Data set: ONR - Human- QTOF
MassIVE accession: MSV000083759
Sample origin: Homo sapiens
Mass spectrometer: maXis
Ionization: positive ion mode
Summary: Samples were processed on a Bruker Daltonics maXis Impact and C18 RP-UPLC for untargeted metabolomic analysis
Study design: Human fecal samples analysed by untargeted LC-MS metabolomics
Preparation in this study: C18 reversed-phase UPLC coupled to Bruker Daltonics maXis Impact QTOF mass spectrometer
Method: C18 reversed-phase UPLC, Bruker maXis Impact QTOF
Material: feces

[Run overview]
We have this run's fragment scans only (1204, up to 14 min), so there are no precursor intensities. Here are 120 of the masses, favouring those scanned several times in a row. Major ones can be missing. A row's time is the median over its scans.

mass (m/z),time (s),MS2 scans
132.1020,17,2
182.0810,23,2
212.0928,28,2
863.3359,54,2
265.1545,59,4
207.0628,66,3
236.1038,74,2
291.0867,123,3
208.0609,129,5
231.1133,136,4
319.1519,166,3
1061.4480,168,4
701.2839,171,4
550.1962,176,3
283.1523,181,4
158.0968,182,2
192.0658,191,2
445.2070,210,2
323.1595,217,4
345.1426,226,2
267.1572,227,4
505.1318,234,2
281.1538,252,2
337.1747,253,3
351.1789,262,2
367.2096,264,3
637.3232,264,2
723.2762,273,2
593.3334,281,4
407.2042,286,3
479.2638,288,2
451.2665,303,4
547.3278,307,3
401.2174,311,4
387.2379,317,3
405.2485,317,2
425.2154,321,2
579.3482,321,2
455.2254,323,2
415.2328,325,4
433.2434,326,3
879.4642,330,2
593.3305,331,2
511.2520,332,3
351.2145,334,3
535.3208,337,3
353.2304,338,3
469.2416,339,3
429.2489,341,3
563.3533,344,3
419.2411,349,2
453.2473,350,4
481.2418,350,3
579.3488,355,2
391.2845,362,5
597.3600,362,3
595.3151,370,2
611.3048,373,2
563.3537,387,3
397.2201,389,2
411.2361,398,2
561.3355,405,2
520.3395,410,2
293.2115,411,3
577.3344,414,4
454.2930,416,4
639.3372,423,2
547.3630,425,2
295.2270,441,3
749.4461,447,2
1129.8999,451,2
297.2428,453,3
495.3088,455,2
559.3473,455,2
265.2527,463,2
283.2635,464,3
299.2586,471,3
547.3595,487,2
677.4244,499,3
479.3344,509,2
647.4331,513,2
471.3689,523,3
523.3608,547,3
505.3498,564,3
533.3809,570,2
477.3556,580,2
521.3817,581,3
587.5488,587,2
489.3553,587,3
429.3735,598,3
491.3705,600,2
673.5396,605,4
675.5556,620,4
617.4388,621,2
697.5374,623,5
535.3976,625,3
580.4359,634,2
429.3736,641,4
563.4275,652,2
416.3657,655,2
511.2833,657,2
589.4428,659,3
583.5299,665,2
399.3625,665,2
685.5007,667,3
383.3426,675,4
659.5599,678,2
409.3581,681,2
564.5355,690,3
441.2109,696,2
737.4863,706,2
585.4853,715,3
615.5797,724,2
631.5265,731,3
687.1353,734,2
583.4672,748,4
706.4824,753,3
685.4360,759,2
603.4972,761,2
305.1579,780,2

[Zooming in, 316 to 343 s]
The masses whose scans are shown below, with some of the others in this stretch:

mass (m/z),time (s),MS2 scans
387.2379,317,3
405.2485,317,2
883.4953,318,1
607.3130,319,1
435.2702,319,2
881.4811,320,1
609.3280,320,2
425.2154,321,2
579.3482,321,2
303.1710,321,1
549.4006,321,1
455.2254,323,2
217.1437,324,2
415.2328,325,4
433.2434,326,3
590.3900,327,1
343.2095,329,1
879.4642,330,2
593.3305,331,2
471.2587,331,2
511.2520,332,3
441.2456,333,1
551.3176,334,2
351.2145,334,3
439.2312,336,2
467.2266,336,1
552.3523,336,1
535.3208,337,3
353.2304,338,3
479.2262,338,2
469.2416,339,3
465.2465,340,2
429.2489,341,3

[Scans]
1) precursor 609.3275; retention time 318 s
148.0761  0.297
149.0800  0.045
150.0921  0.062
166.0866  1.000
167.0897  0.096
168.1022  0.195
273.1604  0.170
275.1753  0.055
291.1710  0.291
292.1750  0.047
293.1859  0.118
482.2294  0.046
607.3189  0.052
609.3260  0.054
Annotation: Ion C33H45N4O7+, likely [M+H]+ of C33H44N4O7; structure open. Likely class: Tetrapyrroles and derivatives.
Possible structures for C33H44N4O7 [M+H]+ (probability):
  CCC1=C(C)C(Cc2[nH]c(Cc3[nH]c(CC4NC(=O)C(C)=C4CCO)c(C)c3CCC(=O)O)c(CCC(=O)O)c2C)NC1=O 0.10
  not listed 0.90
Fragment ions:
  482.2294 C26H32N3O6+
  293.1859 C16H25N2O3+
  291.1710 C16H23N2O3+
  275.1753 C16H23N2O2+
  273.1604 C16H21N2O2+
  168.1022 C9H14NO2+
  166.0866 C9H12NO2+
  150.0921 C9H12NO+
  148.0761 C9H10NO+

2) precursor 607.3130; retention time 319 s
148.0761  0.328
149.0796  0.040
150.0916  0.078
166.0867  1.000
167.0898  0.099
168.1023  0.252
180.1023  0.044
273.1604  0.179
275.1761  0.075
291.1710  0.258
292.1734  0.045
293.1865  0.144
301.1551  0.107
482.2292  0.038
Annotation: Ion C33H43N4O7+, likely [M+H]+ of C33H42N4O7; structure open. Likely class: Tetrapyrroles and derivatives.
Fragment ions:
  301.1551 C17H21N2O3+
  293.1865 C16H25N2O3+
  291.1710 C16H23N2O3+
  275.1761 C16H23N2O2+
  273.1604 C16H21N2O2+
  180.1023 C10H14NO2+
  168.1023 C9H14NO2+
  166.0867 C9H12NO2+
  150.0916 C9H12NO+
  148.0761 C9H10NO+

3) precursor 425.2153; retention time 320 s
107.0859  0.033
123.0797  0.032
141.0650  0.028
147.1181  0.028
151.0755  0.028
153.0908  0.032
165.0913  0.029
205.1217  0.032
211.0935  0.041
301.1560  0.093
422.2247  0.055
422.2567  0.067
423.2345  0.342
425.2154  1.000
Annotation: Ion formula probably C20H34NaO8+. This spectrum alone may not be enough to confirm it.

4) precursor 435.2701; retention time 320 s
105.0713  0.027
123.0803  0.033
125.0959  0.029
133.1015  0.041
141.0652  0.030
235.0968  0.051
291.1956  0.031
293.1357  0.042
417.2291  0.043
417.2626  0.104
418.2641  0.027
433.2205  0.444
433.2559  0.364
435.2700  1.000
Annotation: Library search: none. Formula: undetermined. Small ions: 133.1015 C10H13+.

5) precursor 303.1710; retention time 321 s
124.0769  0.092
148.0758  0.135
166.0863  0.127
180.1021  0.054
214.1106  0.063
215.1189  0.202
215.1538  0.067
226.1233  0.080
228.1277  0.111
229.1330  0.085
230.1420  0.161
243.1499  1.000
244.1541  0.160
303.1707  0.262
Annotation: Composition C17H23N2O3+; not identified further. Likely class: Tetrapyrroles and derivatives. May be an in-source fragment.
Fragment ions:
  303.1707 C17H23N2O3+ (precursor)
  243.1499 C15H19N2O+ (loss of C2H4O2)
  230.1420 C14H18N2O+•
  229.1330 C14H17N2O+ (loss of C3H6O2)
  226.1233 C15H16NO+ (loss of C2H7NO2)
  215.1538 C14H19N2+ (loss of C3H4O3)
  215.1189 C13H15N2O+ (loss of C4H8O2)
  180.1021 C10H14NO2+
  166.0863 C9H12NO2+
  148.0758 C9H10NO+
  124.0769 C7H10NO+

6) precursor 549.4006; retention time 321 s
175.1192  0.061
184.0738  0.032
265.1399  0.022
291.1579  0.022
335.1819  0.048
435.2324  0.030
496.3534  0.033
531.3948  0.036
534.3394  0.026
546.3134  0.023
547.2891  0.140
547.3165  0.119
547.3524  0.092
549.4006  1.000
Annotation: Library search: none. Formula: undetermined.

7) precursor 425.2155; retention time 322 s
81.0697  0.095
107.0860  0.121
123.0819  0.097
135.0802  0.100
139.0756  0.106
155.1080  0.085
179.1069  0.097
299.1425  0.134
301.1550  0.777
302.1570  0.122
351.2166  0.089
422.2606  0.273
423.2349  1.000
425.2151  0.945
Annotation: Ion formula probably C20H34NaO8+. This spectrum alone may not be enough to confirm it. Much of the strong signal is not assigned to this ion.

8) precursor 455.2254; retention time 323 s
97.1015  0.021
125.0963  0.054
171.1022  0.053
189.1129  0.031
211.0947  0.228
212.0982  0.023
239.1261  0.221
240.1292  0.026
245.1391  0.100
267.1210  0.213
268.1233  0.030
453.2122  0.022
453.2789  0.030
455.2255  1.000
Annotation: Ion formula probably C21H36NaO9+.
Fragment ions:
  455.2255 C21H36NaO9+ (precursor)
  267.1210 C12H20NaO5+
  245.1391 C12H21O5+
  239.1261 C11H20NaO4+
  211.0947 C9H16NaO4+
  189.1129 C9H17O4+
  171.1022 C9H15O3+
  125.0963 C8H13O+
  97.1015 C7H13+

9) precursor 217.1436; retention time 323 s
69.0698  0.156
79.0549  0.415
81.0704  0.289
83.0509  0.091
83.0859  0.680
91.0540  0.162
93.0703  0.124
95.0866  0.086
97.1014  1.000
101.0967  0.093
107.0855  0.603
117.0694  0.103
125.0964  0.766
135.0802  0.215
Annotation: Tentatively the lipid MG 8:0;O (C11H22O5, [M+H-H2O]+).
Fragment ions:
  135.0802 C9H11O+
  125.0964 C8H13O+ (loss of C3H8O3)
  117.0694 C9H9+
  107.0855 C8H11+
  101.0967 C6H13O+
  97.1014 C7H13+
  95.0866 C7H11+
  93.0703 C7H9+
  91.0540 C7H7+
  83.0859 C6H11+
  81.0704 C6H9+
  79.0549 C6H7+
  69.0698 C5H9+

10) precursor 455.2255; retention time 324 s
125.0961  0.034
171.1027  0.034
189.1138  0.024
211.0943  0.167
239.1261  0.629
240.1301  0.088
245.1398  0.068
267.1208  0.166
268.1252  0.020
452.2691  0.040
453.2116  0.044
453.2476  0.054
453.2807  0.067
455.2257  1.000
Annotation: Ion formula probably C21H36NaO9+. A better scan would help confirm this.
Fragment ions:
  455.2257 C21H36NaO9+ (precursor)
  267.1208 C12H20NaO5+
  245.1398 C12H21O5+
  239.1261 C11H20NaO4+
  211.0943 C9H16NaO4+
  171.1027 C9H15O3+
  125.0961 C8H13O+

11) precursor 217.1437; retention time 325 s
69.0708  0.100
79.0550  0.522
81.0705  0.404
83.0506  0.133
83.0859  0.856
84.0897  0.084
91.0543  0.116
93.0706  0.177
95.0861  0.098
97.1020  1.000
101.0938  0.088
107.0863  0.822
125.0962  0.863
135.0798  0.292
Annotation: Tentatively the lipid MG 8:0;O (C11H22O5, [M+H-H2O]+).
Fragment ions:
  135.0798 C9H11O+
  125.0962 C8H13O+ (loss of C3H8O3)
  107.0863 C8H11+
  97.1020 C7H13+
  95.0861 C7H11+
  93.0706 C7H9+
  91.0543 C7H7+
  83.0859 C6H11+
  81.0705 C6H9+
  79.0550 C6H7+
  69.0708 C5H9+

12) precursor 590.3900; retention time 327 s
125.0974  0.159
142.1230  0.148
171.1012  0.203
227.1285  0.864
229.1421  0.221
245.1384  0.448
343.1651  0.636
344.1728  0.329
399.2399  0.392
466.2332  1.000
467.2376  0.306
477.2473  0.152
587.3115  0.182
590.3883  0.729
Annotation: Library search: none. Formula: undetermined. Small ions: 142.1230 C8H16NO+.

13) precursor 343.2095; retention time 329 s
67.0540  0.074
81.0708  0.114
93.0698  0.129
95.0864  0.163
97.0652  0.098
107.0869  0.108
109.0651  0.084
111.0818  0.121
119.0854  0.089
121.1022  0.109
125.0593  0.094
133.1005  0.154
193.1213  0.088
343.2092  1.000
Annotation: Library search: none. Formula: undetermined. Small ions: 119.0854 C9H11+, 109.0651 C7H9O+, 97.0652 C6H9O+, 95.0864 C7H11+, 93.0698 C7H9+, 67.0540 C5H7+.

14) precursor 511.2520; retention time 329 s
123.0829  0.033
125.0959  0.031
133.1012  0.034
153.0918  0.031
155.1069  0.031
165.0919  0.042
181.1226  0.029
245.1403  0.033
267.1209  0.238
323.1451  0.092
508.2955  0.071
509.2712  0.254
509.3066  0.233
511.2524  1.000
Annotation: Ion formula probably C24H40NaO10+.

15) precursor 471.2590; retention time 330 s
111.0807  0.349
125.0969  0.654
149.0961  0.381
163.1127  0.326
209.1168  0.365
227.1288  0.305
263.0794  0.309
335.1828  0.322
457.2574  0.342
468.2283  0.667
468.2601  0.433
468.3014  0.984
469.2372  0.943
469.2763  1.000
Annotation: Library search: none. Formula: undetermined. Small ions: 163.1127 C11H15O+, 125.0969 C8H13O+, 111.0807 C7H11O+.

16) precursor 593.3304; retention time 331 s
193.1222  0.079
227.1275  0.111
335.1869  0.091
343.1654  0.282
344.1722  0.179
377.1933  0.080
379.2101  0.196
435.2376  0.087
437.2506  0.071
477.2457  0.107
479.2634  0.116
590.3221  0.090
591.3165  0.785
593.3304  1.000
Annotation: Ion formula probably C30H50NaO10+. A better scan would help confirm this.

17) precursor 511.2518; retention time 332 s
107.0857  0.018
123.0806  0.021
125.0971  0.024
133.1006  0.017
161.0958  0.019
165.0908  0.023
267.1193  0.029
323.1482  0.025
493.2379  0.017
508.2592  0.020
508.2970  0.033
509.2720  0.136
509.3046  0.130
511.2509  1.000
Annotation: Ion formula probably C24H40NaO10+. A better scan would help confirm this.

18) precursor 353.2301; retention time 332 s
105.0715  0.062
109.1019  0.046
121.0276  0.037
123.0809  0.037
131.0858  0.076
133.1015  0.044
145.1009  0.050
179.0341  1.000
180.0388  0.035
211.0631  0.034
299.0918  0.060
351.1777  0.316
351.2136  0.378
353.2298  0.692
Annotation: Ion formula probably C18H34NaO5+. A better scan would help confirm this.

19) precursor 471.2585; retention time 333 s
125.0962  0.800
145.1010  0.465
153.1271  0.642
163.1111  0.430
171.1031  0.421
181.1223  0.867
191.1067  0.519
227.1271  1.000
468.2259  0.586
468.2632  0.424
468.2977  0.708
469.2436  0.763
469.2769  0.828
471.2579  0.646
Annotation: Ion formula probably C24H39O9+.

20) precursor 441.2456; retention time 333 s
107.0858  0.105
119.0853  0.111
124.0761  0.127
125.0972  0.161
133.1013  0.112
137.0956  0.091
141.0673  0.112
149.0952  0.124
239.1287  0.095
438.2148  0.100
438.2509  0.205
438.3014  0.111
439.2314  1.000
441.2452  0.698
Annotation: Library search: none. Formula: undetermined. Small ions: 133.1013 C10H13+, 124.0761 C7H10NO+, 119.0853 C9H11+, 107.0858 C8H11+.

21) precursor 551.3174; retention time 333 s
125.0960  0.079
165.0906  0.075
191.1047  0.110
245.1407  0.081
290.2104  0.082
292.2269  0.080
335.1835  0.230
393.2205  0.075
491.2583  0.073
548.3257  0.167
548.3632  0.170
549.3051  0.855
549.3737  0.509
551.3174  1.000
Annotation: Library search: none. Formula: undetermined.

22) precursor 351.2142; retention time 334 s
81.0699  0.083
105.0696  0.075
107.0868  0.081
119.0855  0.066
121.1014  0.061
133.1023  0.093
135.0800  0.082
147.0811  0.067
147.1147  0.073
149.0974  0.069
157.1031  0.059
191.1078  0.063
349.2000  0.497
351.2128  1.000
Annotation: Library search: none. Formula: undetermined. Small ions: 121.1014 C9H13+, 119.0855 C9H11+, 105.0696 C8H9+, 81.0699 C6H9+.

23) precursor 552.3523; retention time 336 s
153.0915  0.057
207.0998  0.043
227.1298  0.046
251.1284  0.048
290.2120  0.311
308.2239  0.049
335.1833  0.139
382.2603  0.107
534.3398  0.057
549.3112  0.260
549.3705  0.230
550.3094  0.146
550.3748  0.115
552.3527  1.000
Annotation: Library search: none. Formula: undetermined.

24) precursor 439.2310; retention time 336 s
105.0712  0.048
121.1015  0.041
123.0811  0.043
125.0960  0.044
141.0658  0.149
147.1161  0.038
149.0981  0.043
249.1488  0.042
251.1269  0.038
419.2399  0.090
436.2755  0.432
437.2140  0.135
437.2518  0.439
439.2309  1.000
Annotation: Ion formula probably C21H36NaO8+.

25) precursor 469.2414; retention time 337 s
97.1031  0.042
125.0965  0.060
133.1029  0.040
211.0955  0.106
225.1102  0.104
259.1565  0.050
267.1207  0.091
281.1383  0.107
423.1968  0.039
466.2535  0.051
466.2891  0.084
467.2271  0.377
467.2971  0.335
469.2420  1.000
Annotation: Composition C22H38NaO9+; not identified further.

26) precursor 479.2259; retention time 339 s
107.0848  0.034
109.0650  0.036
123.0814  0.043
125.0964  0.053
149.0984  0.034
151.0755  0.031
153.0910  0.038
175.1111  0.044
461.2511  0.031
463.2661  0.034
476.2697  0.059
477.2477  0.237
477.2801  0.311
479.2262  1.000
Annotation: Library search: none. Formula: undetermined. Small ions: 125.0964 C8H13O+, 123.0814 C8H11O+, 109.0650 C7H9O+.

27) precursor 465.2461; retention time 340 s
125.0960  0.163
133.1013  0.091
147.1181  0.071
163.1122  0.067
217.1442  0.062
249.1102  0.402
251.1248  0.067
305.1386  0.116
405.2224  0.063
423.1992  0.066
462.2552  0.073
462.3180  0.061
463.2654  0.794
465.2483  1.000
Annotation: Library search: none. Formula: undetermined. Small ions: 163.1122 C11H15O+, 133.1013 C10H13+.

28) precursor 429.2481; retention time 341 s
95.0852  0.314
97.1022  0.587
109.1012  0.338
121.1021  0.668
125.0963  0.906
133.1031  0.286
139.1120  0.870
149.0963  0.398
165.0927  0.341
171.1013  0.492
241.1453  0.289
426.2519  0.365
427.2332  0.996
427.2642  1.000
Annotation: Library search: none. Formula: undetermined. Small ions: 149.0963 C10H13O+, 139.1120 C9H15O+, 125.0963 C8H13O+, 121.1021 C9H13+, 109.1012 C8H13+, 95.0852 C7H11+.

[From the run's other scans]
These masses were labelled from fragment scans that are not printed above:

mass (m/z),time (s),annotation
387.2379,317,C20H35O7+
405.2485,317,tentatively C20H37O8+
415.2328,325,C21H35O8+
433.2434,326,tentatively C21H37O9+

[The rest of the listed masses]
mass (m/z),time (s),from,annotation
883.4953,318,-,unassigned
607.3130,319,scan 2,probably C33H42N4O7 [M+H]+
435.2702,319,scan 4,unassigned
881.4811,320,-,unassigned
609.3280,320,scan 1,probably C33H44N4O7 [M+H]+
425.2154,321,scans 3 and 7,tentatively C20H34NaO8+
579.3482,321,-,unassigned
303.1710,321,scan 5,C17H23N2O3+
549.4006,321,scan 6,unassigned
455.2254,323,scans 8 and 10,tentatively C21H36NaO9+
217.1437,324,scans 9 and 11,"tentatively MG 8:0;O, C11H22O5 [M+H-H2O]+"
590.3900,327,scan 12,unassigned
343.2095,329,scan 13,unassigned
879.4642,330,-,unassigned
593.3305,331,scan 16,tentatively C30H50NaO10+
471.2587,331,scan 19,tentatively C24H39O9+
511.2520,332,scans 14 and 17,tentatively C24H40NaO10+
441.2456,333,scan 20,unassigned
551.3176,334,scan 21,unassigned
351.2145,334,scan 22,unassigned
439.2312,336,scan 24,tentatively C21H36NaO8+
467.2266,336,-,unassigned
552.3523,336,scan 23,unassigned
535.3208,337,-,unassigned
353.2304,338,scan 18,tentatively C18H34NaO5+
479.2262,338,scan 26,unassigned
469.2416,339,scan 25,probably C22H38NaO9+
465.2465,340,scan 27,unassigned
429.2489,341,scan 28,unassigned